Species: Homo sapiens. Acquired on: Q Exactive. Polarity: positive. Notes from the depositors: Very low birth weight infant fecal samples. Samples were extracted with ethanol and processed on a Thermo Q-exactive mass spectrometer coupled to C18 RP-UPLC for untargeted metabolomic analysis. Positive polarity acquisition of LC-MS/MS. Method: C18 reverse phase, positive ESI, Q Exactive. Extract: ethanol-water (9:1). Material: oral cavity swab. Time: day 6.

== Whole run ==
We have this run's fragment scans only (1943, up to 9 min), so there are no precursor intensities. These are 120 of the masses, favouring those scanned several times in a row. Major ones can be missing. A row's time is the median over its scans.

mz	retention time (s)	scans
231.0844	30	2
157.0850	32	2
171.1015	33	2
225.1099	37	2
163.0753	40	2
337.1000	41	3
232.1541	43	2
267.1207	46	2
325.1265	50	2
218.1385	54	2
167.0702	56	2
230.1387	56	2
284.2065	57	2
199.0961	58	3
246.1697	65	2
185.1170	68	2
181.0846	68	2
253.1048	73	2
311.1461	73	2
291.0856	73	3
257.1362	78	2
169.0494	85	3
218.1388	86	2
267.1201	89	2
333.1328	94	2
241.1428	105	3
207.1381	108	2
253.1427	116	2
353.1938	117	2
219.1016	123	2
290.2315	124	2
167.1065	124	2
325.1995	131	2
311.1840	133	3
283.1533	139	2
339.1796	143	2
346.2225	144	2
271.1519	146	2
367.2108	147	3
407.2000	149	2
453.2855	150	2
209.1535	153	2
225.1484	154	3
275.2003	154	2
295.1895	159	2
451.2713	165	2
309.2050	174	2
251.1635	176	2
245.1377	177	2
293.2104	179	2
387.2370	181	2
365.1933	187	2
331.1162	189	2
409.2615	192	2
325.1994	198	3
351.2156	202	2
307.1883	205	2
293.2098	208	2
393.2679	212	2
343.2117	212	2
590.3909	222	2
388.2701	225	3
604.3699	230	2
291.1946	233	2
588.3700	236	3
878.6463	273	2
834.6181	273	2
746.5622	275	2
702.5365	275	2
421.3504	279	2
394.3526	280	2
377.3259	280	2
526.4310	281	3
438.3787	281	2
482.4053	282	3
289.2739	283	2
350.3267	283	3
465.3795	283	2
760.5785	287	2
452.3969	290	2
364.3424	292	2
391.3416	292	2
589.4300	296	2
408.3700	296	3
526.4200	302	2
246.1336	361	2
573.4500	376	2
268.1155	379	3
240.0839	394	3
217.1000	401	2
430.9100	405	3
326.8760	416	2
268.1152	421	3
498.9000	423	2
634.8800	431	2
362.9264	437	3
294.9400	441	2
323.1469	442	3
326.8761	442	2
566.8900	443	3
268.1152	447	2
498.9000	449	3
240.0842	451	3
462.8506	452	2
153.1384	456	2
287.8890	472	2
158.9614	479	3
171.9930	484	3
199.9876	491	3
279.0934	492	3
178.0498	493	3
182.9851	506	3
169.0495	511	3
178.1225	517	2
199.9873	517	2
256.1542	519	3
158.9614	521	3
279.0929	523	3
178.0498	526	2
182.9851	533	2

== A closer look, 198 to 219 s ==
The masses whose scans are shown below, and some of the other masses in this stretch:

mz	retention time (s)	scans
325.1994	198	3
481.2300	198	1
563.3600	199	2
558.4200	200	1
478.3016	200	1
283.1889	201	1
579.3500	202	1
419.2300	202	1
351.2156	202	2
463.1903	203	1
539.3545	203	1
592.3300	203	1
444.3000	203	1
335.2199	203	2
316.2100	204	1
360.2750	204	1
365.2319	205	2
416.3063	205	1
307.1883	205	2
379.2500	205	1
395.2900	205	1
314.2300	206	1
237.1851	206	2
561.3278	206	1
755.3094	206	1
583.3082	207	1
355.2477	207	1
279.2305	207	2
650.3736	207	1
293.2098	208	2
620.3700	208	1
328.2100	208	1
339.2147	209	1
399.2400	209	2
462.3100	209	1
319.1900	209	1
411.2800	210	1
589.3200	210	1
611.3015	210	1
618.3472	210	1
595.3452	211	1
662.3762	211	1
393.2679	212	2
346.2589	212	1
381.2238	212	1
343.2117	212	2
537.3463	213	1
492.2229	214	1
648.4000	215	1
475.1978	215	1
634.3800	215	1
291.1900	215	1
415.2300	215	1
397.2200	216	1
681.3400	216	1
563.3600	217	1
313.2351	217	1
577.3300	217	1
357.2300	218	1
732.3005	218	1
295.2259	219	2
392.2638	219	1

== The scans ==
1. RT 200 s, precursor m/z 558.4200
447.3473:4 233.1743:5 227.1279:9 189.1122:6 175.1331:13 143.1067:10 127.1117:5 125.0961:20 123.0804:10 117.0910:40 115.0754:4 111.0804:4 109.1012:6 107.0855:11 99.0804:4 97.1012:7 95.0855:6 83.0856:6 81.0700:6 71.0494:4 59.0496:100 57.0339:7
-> [M+NH4]+ of C27H56O10, probably PPG (9), CC(O)COC(C)COC(C)COC(C)COC(C)COC(C)COC(C)COC(C)COC(C)CO. Likely class: Organooxygen compounds.
Annotated peaks: m/z 57.0339 C3H5O+; m/z 59.0496 C3H7O+; m/z 71.0494 C4H7O+; m/z 81.0700 C6H9+; m/z 83.0856 C6H11+; m/z 95.0855 C7H11+; m/z 97.1012 C7H13+; m/z 99.0804 C6H11O+; m/z 107.0855 C8H11+; m/z 109.1012 C8H13+; m/z 111.0804 C7H11O+; m/z 115.0754 C6H11O2+; m/z 117.0910 C6H13O2+; m/z 127.1117 C8H15O+; m/z 143.1067 C8H15O2+; m/z 175.1331 C9H19O3+; m/z 189.1122 C9H17O4+; m/z 227.1279 C12H19O4+; m/z 233.1743 C12H25O4+
Ranked candidates for C27H56O10 [M+NH4]+: PPG (9), CC(O)COC(C)COC(C)COC(C)COC(C)COC(C)COC(C)COC(C)COC(C)CO, p=90%; none of these, p=10%

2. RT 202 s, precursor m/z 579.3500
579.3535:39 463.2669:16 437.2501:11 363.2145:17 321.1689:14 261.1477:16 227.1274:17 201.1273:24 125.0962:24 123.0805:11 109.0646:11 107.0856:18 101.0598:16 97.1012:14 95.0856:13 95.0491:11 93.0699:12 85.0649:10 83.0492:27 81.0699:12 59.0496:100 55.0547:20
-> Elutes with scan 1, and the two masses fit one molecule, C27H56O10, as [M+NH4]+ there and [M+K]+ here. Without that clue: Fragments with one fitting formula: 107.0856 C8H11+, 97.1012 C7H13+, 95.0856 C7H11+, 93.0699 C7H9+, 81.0699 C6H9+, 59.0496 C3H7O+, 55.0547 C4H7+. Tentative formulas, best first: C30H52NaO9+ 0.14; C32H51O9+ 0.11.

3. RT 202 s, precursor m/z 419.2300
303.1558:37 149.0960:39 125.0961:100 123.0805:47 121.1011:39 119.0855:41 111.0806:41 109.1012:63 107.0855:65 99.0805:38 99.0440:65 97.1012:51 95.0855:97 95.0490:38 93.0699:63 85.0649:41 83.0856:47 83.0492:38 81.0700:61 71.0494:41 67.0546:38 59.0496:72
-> Fragments with one fitting formula: 119.0855 C9H11+, 109.1012 C8H13+, 107.0855 C8H11+, 97.1012 C7H13+, 95.0855 C7H11+, 93.0699 C7H9+, 83.0856 C6H11+, 81.0700 C6H9+, 71.0494 C4H7O+, 67.0546 C5H7+, 59.0496 C3H7O+. Tentative formulas, best first: C20H35O9+ 0.15.

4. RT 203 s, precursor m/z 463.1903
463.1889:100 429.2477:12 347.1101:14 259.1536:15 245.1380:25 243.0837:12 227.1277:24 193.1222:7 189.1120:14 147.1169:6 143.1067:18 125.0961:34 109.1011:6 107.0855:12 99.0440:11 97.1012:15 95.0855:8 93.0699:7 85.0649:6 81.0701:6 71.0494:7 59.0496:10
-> Fragments with one fitting formula: 147.1169 C11H15+, 109.1011 C8H13+, 107.0855 C8H11+, 97.1012 C7H13+, 95.0855 C7H11+, 93.0699 C7H9+, 81.0701 C6H9+, 59.0496 C3H7O+. Tentative formulas, best first: C19H31N2O11+ 0.15.

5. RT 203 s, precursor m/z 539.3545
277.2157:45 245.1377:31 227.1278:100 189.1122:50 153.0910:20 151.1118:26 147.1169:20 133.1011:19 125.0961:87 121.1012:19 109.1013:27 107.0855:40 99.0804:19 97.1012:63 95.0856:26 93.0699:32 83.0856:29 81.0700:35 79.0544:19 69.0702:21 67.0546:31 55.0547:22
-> Ion formula probably C30H51O8+. This scan alone may not settle the call.
Annotated peaks: m/z 55.0547 C4H7+; m/z 67.0546 C5H7+; m/z 69.0702 C5H9+; m/z 79.0544 C6H7+; m/z 81.0700 C6H9+; m/z 83.0856 C6H11+; m/z 93.0699 C7H9+; m/z 95.0856 C7H11+; m/z 97.1012 C7H13+; m/z 99.0804 C6H11O+; m/z 107.0855 C8H11+; m/z 109.1013 C8H13+; m/z 133.1011 C10H13+; m/z 147.1169 C11H15+; m/z 151.1118 C10H15O+; m/z 153.0910 C9H13O2+; m/z 189.1122 C9H17O4+; m/z 227.1278 C12H19O4+; m/z 245.1377 C12H21O5+; m/z 277.2157 C18H29O2+

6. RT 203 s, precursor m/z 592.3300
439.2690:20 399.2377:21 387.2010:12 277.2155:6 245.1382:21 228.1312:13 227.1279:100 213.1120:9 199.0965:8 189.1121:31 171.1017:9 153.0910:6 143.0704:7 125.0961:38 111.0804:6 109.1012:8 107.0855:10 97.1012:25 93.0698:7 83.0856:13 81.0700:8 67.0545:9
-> Ion formula probably C28H50NO12+.
Annotated peaks: m/z 67.0545 C5H7+; m/z 81.0700 C6H9+; m/z 83.0856 C6H11+; m/z 93.0698 C7H9+; m/z 97.1012 C7H13+; m/z 107.0855 C8H11+; m/z 109.1012 C8H13+; m/z 111.0804 C7H11O+; m/z 143.0704 C7H11O3+; m/z 153.0910 C9H13O2+; m/z 171.1017 C9H15O3+; m/z 189.1121 C9H17O4+; m/z 199.0965 C10H15O4+; m/z 213.1120 C11H17O4+; m/z 227.1279 C12H19O4+; m/z 245.1382 C12H21O5+; m/z 277.2155 C18H29O2+; m/z 387.2010 C19H31O8+; m/z 399.2377 C21H35O7+; m/z 439.2690 C24H39O7+

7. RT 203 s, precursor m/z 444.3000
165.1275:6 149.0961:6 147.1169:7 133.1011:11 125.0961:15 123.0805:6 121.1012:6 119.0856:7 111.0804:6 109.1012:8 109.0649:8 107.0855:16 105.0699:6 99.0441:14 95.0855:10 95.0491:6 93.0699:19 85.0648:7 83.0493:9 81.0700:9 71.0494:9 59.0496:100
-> Fragments with one fitting formula: 147.1169 C11H15+, 133.1011 C10H13+, 119.0856 C9H11+, 109.1012 C8H13+, 107.0855 C8H11+, 105.0699 C8H9+, 95.0855 C7H11+, 93.0699 C7H9+, 81.0700 C6H9+, 71.0494 C4H7O+, 59.0496 C3H7O+. Tentative formulas, best first: C29H38N3O+ 0.28.

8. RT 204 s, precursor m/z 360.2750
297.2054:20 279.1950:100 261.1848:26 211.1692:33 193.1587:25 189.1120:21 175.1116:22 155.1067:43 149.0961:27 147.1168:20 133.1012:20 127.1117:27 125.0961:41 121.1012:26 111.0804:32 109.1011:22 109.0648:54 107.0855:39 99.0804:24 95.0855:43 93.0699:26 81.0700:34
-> Ion formula probably C19H38NO5+.
Annotated peaks: m/z 81.0700 C6H9+; m/z 93.0699 C7H9+; m/z 95.0855 C7H11+; m/z 99.0804 C6H11O+; m/z 107.0855 C8H11+; m/z 109.0648 C7H9O+; m/z 109.1011 C8H13+; m/z 111.0804 C7H11O+; m/z 127.1117 C8H15O+; m/z 133.1012 C10H13+; m/z 147.1168 C11H15+; m/z 149.0961 C10H13O+; m/z 155.1067 C9H15O2+; m/z 175.1116 C12H15O+; m/z 189.1120 C9H17O4+; m/z 193.1587 C13H21O+; m/z 211.1692 C13H23O2+; m/z 261.1848 C17H25O2+; m/z 279.1950 C17H27O3+; m/z 297.2054 C17H29O4+

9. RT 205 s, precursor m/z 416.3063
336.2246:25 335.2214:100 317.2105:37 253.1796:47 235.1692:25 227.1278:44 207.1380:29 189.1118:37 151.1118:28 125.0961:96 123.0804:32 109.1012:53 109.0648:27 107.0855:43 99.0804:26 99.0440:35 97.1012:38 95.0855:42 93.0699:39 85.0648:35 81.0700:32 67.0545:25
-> Fragments with one fitting formula: 109.1012 C8H13+, 107.0855 C8H11+, 97.1012 C7H13+, 95.0855 C7H11+, 93.0699 C7H9+, 81.0700 C6H9+, 67.0545 C5H7+.

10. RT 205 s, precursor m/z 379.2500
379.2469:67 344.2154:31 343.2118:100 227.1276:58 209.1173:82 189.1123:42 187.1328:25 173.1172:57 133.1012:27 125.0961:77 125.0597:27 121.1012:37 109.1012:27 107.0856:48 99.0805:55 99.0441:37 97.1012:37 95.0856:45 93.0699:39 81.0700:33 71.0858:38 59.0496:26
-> Ion formula probably C22H35O5+.
Annotated peaks: m/z 59.0496 C3H7O+; m/z 71.0858 C5H11+; m/z 81.0700 C6H9+; m/z 93.0699 C7H9+; m/z 95.0856 C7H11+; m/z 97.1012 C7H13+; m/z 99.0441 C5H7O2+; m/z 99.0805 C6H11O+; m/z 107.0856 C8H11+; m/z 109.1012 C8H13+; m/z 125.0597 C7H9O2+; m/z 133.1012 C10H13+; m/z 173.1172 C9H17O3+; m/z 187.1328 C10H19O3+; m/z 189.1123 C9H17O4+; m/z 209.1173 C12H17O3+; m/z 227.1276 C12H19O4+; m/z 379.2469 precursor

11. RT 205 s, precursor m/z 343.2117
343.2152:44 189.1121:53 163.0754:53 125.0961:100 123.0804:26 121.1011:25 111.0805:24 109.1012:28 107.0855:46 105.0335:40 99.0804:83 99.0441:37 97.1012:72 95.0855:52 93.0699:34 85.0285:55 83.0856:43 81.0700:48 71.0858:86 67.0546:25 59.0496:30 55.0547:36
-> Ion formula probably C18H31O6+. This scan alone may not settle the call.
Annotated peaks: m/z 55.0547 C4H7+; m/z 59.0496 C3H7O+; m/z 67.0546 C5H7+; m/z 71.0858 C5H11+; m/z 81.0700 C6H9+; m/z 83.0856 C6H11+; m/z 85.0285 C4H5O2+; m/z 93.0699 C7H9+; m/z 95.0855 C7H11+; m/z 97.1012 C7H13+; m/z 99.0441 C5H7O2+; m/z 99.0804 C6H11O+; m/z 105.0335 C7H5O+; m/z 107.0855 C8H11+; m/z 109.1012 C8H13+; m/z 111.0805 C7H11O+; m/z 163.0754 C10H11O2+; m/z 189.1121 C9H17O4+; m/z 343.2152 precursor

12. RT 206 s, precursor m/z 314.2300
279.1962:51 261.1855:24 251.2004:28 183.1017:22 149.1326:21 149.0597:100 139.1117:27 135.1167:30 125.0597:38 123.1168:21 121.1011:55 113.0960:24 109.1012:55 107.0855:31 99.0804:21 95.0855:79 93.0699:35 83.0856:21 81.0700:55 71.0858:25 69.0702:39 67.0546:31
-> Likely formula C17H28O4 ([M+NH4]+, ion C17H32NO4+).
Annotated peaks: m/z 67.0546 C5H7+; m/z 69.0702 C5H9+; m/z 71.0858 C5H11+; m/z 81.0700 C6H9+; m/z 83.0856 C6H11+; m/z 93.0699 C7H9+; m/z 95.0855 C7H11+; m/z 99.0804 C6H11O+; m/z 107.0855 C8H11+; m/z 109.1012 C8H13+; m/z 113.0960 C7H13O+; m/z 123.1168 C9H15+; m/z 125.0597 C7H9O2+; m/z 135.1167 C10H15+; m/z 139.1117 C9H15O+; m/z 149.0597 C9H9O2+; m/z 149.1326 C11H17+; m/z 183.1017 C10H15O3+; m/z 251.2004 C16H27O2+ (loss of CH5NO2); m/z 261.1855 C17H25O2+ (loss of 2 H2O + NH3); m/z 279.1962 C17H27O3+ (loss of H2O + NH3)

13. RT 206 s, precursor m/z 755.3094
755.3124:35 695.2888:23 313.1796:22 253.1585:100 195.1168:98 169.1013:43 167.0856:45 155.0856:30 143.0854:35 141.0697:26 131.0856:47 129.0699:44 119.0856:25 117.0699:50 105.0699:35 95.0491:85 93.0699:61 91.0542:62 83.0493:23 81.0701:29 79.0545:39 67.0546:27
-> Ion formula probably C34H52NaO17+. This ion alone may not settle the call.
Annotated peaks: m/z 67.0546 C5H7+; m/z 79.0545 C6H7+; m/z 81.0701 C6H9+; m/z 83.0493 C5H7O+; m/z 91.0542 C7H7+; m/z 93.0699 C7H9+; m/z 95.0491 C6H7O+; m/z 105.0699 C8H9+; m/z 117.0699 C9H9+; m/z 119.0856 C9H11+; m/z 129.0699 C10H9+; m/z 131.0856 C10H11+; m/z 141.0697 C11H9+; m/z 143.0854 C11H11+; m/z 155.0856 C12H11+; m/z 167.0856 C13H11+; m/z 169.1013 C13H13+; m/z 195.1168 C15H15+; m/z 253.1585 C18H21O+; m/z 313.1796 C20H25O3+; m/z 695.2888 C32H48NaO15+ (loss of C2H4O2); m/z 755.3124 precursor

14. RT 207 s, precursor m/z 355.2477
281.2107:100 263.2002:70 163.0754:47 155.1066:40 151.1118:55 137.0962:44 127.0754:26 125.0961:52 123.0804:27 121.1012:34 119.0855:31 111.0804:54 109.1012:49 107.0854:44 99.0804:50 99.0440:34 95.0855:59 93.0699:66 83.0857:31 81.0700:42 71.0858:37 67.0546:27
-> Likely formula C20H34O5 ([M+H]+, ion C20H35O5+).
Annotated peaks: m/z 67.0546 C5H7+; m/z 71.0858 C5H11+; m/z 81.0700 C6H9+; m/z 83.0857 C6H11+; m/z 93.0699 C7H9+; m/z 95.0855 C7H11+; m/z 99.0440 C5H7O2+; m/z 99.0804 C6H11O+; m/z 107.0854 C8H11+; m/z 109.1012 C8H13+; m/z 111.0804 C7H11O+; m/z 119.0855 C9H11+; m/z 127.0754 C7H11O2+; m/z 137.0962 C9H13O+; m/z 151.1118 C10H15O+; m/z 155.1066 C9H15O2+; m/z 163.0754 C10H11O2+; m/z 263.2002 C17H27O2+ (loss of C3H8O3); m/z 281.2107 C17H29O3+ (loss of C3H6O2)

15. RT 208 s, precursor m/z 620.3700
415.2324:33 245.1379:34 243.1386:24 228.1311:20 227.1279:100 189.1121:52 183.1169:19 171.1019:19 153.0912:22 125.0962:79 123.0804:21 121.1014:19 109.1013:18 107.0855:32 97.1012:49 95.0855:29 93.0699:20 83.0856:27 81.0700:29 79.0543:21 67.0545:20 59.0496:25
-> Fragments with one fitting formula: 109.1013 C8H13+, 107.0855 C8H11+, 97.1012 C7H13+, 95.0855 C7H11+, 93.0699 C7H9+, 83.0856 C6H11+, 81.0700 C6H9+, 79.0543 C6H7+, 67.0545 C5H7+, 59.0496 C3H7O+.

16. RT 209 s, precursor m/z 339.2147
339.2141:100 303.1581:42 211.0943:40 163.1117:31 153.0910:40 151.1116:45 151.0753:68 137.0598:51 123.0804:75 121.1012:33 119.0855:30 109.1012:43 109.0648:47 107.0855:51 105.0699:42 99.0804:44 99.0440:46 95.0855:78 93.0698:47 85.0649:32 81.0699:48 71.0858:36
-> Likely formula C19H30O5 ([M+H]+, ion C19H31O5+). This scan alone may not settle the call.
Annotated peaks: m/z 71.0858 C5H11+; m/z 81.0699 C6H9+; m/z 85.0649 C5H9O+; m/z 93.0698 C7H9+; m/z 95.0855 C7H11+; m/z 99.0440 C5H7O2+; m/z 99.0804 C6H11O+; m/z 105.0699 C8H9+; m/z 107.0855 C8H11+; m/z 109.0648 C7H9O+; m/z 109.1012 C8H13+; m/z 119.0855 C9H11+; m/z 137.0598 C8H9O2+; m/z 151.0753 C9H11O2+; m/z 151.1116 C10H15O+; m/z 153.0910 C9H13O2+; m/z 163.1117 C11H15O+; m/z 339.2141 precursor
Ranked candidates for C19H30O5 [M+H]+: idebenone, COC1=C(OC)C(=O)C(CCCCCCCCCCO)=C(C)C1=O, p=19%; none of these, p=81%

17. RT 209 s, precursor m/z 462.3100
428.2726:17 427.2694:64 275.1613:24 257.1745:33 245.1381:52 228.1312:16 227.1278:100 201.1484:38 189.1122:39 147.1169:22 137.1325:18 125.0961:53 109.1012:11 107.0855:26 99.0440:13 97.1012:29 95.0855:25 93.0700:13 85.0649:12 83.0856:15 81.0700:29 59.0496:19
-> Likely formula C23H40O8 ([M+NH4]+, ion C23H44NO8+).
Annotated peaks: m/z 59.0496 C3H7O+; m/z 81.0700 C6H9+; m/z 83.0856 C6H11+; m/z 85.0649 C5H9O+; m/z 93.0700 C7H9+; m/z 95.0855 C7H11+; m/z 97.1012 C7H13+; m/z 99.0440 C5H7O2+; m/z 107.0855 C8H11+; m/z 109.1012 C8H13+; m/z 137.1325 C10H17+; m/z 147.1169 C11H15+; m/z 189.1122 C9H17O4+; m/z 201.1484 C11H21O3+; m/z 227.1278 C12H19O4+; m/z 245.1381 C12H21O5+; m/z 257.1745 C14H25O4+; m/z 427.2694 C23H39O7+ (loss of H2O + NH3)

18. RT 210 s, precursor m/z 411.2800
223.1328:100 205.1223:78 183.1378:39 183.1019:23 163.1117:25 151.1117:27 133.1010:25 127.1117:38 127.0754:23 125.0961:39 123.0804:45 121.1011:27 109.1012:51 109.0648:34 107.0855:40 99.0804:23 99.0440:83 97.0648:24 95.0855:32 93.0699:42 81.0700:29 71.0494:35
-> Fragments with one fitting formula: 133.1010 C10H13+, 109.1012 C8H13+, 107.0855 C8H11+, 95.0855 C7H11+, 93.0699 C7H9+, 81.0700 C6H9+, 71.0494 C4H7O+.

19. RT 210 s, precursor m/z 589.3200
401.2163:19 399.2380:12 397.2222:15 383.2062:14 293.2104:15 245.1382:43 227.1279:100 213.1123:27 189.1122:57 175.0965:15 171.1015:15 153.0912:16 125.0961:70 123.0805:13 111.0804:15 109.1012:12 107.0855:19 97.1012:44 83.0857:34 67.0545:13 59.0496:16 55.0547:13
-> Ion formula probably C29H49O12+.
Annotated peaks: m/z 55.0547 C4H7+; m/z 59.0496 C3H7O+; m/z 67.0545 C5H7+; m/z 83.0857 C6H11+; m/z 97.1012 C7H13+; m/z 107.0855 C8H11+; m/z 109.1012 C8H13+; m/z 111.0804 C7H11O+; m/z 153.0912 C9H13O2+; m/z 171.1015 C9H15O3+; m/z 175.0965 C8H15O4+; m/z 189.1122 C9H17O4+; m/z 213.1123 C11H17O4+; m/z 227.1279 C12H19O4+; m/z 245.1382 C12H21O5+; m/z 293.2104 C18H29O3+; m/z 383.2062 C20H31O7+; m/z 397.2222 C21H33O7+; m/z 399.2380 C21H35O7+; m/z 401.2163 C20H33O8+

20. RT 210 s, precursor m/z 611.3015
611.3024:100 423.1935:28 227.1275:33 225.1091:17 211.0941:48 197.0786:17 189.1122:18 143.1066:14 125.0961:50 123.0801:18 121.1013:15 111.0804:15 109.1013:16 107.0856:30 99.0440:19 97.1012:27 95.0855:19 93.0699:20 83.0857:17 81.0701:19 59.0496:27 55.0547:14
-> Ion formula probably C29H48NaO12+.
Annotated peaks: m/z 55.0547 C4H7+; m/z 59.0496 C3H7O+; m/z 81.0701 C6H9+; m/z 83.0857 C6H11+; m/z 93.0699 C7H9+; m/z 95.0855 C7H11+; m/z 97.1012 C7H13+; m/z 99.0440 C5H7O2+; m/z 107.0856 C8H11+; m/z 109.1013 C8H13+; m/z 111.0804 C7H11O+; m/z 143.1066 C8H15O2+; m/z 189.1122 C9H17O4+; m/z 197.0786 C8H14NaO4+; m/z 211.0941 C9H16NaO4+; m/z 225.1091 C10H18NaO4+; m/z 227.1275 C12H19O4+; m/z 611.3024 precursor

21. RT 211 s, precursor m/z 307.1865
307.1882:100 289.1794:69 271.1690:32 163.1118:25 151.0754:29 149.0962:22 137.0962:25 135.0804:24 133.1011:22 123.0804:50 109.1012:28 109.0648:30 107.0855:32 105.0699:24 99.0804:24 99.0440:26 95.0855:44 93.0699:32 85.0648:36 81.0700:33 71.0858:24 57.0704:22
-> Ion formula probably C16H28NaO4+. This ion alone may not settle the call.
Annotated peaks: m/z 57.0704 C4H9+; m/z 71.0858 C5H11+; m/z 81.0700 C6H9+; m/z 85.0648 C5H9O+; m/z 93.0699 C7H9+; m/z 95.0855 C7H11+; m/z 99.0440 C5H7O2+; m/z 99.0804 C6H11O+; m/z 105.0699 C8H9+; m/z 107.0855 C8H11+; m/z 109.0648 C7H9O+; m/z 109.1012 C8H13+; m/z 133.1011 C10H13+; m/z 137.0962 C9H13O+; m/z 149.0962 C10H13O+; m/z 151.0754 C9H11O2+; m/z 163.1118 C11H15O+; m/z 289.1794 C16H26NaO3+ (loss of H2O); m/z 307.1882 precursor

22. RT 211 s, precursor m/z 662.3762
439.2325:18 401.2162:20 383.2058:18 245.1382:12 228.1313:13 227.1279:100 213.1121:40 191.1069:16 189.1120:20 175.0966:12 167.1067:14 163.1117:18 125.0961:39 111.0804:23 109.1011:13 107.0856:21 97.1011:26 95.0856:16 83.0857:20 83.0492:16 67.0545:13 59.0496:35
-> Ion formula probably C32H56NO13+.
Annotated peaks: m/z 59.0496 C3H7O+; m/z 67.0545 C5H7+; m/z 83.0492 C5H7O+; m/z 83.0857 C6H11+; m/z 95.0856 C7H11+; m/z 97.1011 C7H13+; m/z 107.0856 C8H11+; m/z 109.1011 C8H13+; m/z 111.0804 C7H11O+; m/z 163.1117 C11H15O+; m/z 167.1067 C10H15O2+; m/z 175.0966 C8H15O4+; m/z 189.1120 C9H17O4+; m/z 191.1069 C12H15O2+; m/z 213.1121 C11H17O4+; m/z 227.1279 C12H19O4+; m/z 245.1382 C12H21O5+; m/z 383.2058 C20H31O7+; m/z 401.2162 C20H33O8+; m/z 439.2325 C23H35O8+

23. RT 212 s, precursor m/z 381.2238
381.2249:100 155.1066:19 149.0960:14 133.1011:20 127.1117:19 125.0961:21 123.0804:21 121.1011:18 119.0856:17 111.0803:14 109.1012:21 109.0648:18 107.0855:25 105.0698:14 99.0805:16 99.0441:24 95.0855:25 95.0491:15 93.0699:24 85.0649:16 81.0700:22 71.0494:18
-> Ion formula probably C21H33O6+.
Annotated peaks: m/z 71.0494 C4H7O+; m/z 81.0700 C6H9+; m/z 85.0649 C5H9O+; m/z 93.0699 C7H9+; m/z 95.0491 C6H7O+; m/z 95.0855 C7H11+; m/z 99.0441 C5H7O2+; m/z 99.0805 C6H11O+; m/z 105.0698 C8H9+; m/z 107.0855 C8H11+; m/z 109.0648 C7H9O+; m/z 109.1012 C8H13+; m/z 111.0803 C7H11O+; m/z 119.0856 C9H11+; m/z 127.1117 C8H15O+; m/z 133.1011 C10H13+; m/z 149.0960 C10H13O+; m/z 155.1066 C9H15O2+; m/z 381.2249 precursor

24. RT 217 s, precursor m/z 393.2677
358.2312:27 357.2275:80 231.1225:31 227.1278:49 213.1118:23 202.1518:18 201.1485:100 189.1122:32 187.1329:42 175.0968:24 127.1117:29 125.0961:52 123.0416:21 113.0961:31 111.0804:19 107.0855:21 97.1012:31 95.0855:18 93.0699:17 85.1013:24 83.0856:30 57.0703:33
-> Ion formula probably C19H38NO7+.

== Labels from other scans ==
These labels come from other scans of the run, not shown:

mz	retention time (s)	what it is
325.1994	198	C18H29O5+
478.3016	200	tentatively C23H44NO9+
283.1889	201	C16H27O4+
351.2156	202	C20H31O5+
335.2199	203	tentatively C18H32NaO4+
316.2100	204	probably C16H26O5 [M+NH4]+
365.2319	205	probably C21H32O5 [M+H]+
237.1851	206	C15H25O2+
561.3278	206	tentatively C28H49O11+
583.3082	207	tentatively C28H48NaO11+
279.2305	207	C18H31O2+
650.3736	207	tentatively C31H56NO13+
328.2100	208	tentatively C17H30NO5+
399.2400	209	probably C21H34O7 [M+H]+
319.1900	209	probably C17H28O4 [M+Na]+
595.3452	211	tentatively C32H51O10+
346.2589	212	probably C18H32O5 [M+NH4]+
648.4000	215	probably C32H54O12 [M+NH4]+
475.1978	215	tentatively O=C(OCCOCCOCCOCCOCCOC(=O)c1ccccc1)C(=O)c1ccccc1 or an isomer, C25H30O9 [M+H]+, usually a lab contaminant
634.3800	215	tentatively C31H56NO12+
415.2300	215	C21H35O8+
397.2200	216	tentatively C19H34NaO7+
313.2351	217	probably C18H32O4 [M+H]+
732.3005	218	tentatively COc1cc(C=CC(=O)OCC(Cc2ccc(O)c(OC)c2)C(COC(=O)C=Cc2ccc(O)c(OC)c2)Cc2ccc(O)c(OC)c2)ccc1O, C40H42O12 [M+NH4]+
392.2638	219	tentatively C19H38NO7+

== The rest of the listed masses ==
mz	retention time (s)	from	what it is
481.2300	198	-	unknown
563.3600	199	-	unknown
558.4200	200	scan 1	likely PPG (9), C27H56O10 [M+NH4]+, usually a lab contaminant
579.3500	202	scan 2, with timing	probably [M+K]+ of the molecule that gives 558.4200 (likely PPG (9)), usually a lab contaminant
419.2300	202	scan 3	unknown
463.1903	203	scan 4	unknown
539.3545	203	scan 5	tentatively C30H51O8+
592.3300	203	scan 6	tentatively C28H50NO12+
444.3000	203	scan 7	unknown
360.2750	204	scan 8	tentatively C19H38NO5+
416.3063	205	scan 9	unknown
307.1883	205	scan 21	tentatively C16H28NaO4+
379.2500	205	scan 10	tentatively C22H35O5+
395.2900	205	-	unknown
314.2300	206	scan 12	probably C17H28O4 [M+NH4]+
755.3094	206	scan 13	tentatively C34H52NaO17+
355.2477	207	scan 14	probably C20H34O5 [M+H]+
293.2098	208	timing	probably [M+H-2H2O]+ of the molecule that gives 346.2589 (C18H32O5)
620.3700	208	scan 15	unknown
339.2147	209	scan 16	probably C19H30O5 [M+H]+
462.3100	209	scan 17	probably C23H40O8 [M+NH4]+
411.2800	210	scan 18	unknown
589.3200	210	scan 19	tentatively C29H49O12+
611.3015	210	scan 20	tentatively C29H48NaO12+
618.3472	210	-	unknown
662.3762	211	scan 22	tentatively C32H56NO13+
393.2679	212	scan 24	perhaps an isotope peak of C19H38NO7+
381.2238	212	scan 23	tentatively C21H33O6+
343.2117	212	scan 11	tentatively C18H31O6+
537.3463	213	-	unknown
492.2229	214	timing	probably [M+NH4]+ of the molecule that gives 475.1978 (C25H30O9), usually a lab contaminant
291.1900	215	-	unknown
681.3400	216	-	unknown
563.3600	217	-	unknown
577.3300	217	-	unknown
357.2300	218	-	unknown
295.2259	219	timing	probably [M+H-H2O]+ of the molecule that gives 313.2351 (C18H32O4)

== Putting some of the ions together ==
- At 200 s, 2 masses probably come from one molecule, likely PPG (9) (C27H56O10), usually a lab contaminant: 558.4200 [M+NH4]+ and 579.3500 [M+K]+.
- At 212 s, 2 masses probably come from one molecule, C18H32O5: 346.2589 [M+NH4]+ and 293.2098 [M+H-2H2O]+.
- At 215 s, 2 masses probably come from one molecule, tentatively O=C(OCCOCCOCCOCCOCCOC(=O)c1ccccc1)C(=O)c1ccccc1 or an isomer (C25H30O9), usually a lab contaminant: 475.1978 [M+H]+ and 492.2229 [M+NH4]+.
- At 217 s, 2 masses probably come from one molecule, C18H32O4: 313.2351 [M+H]+ and 295.2259 [M+H-H2O]+.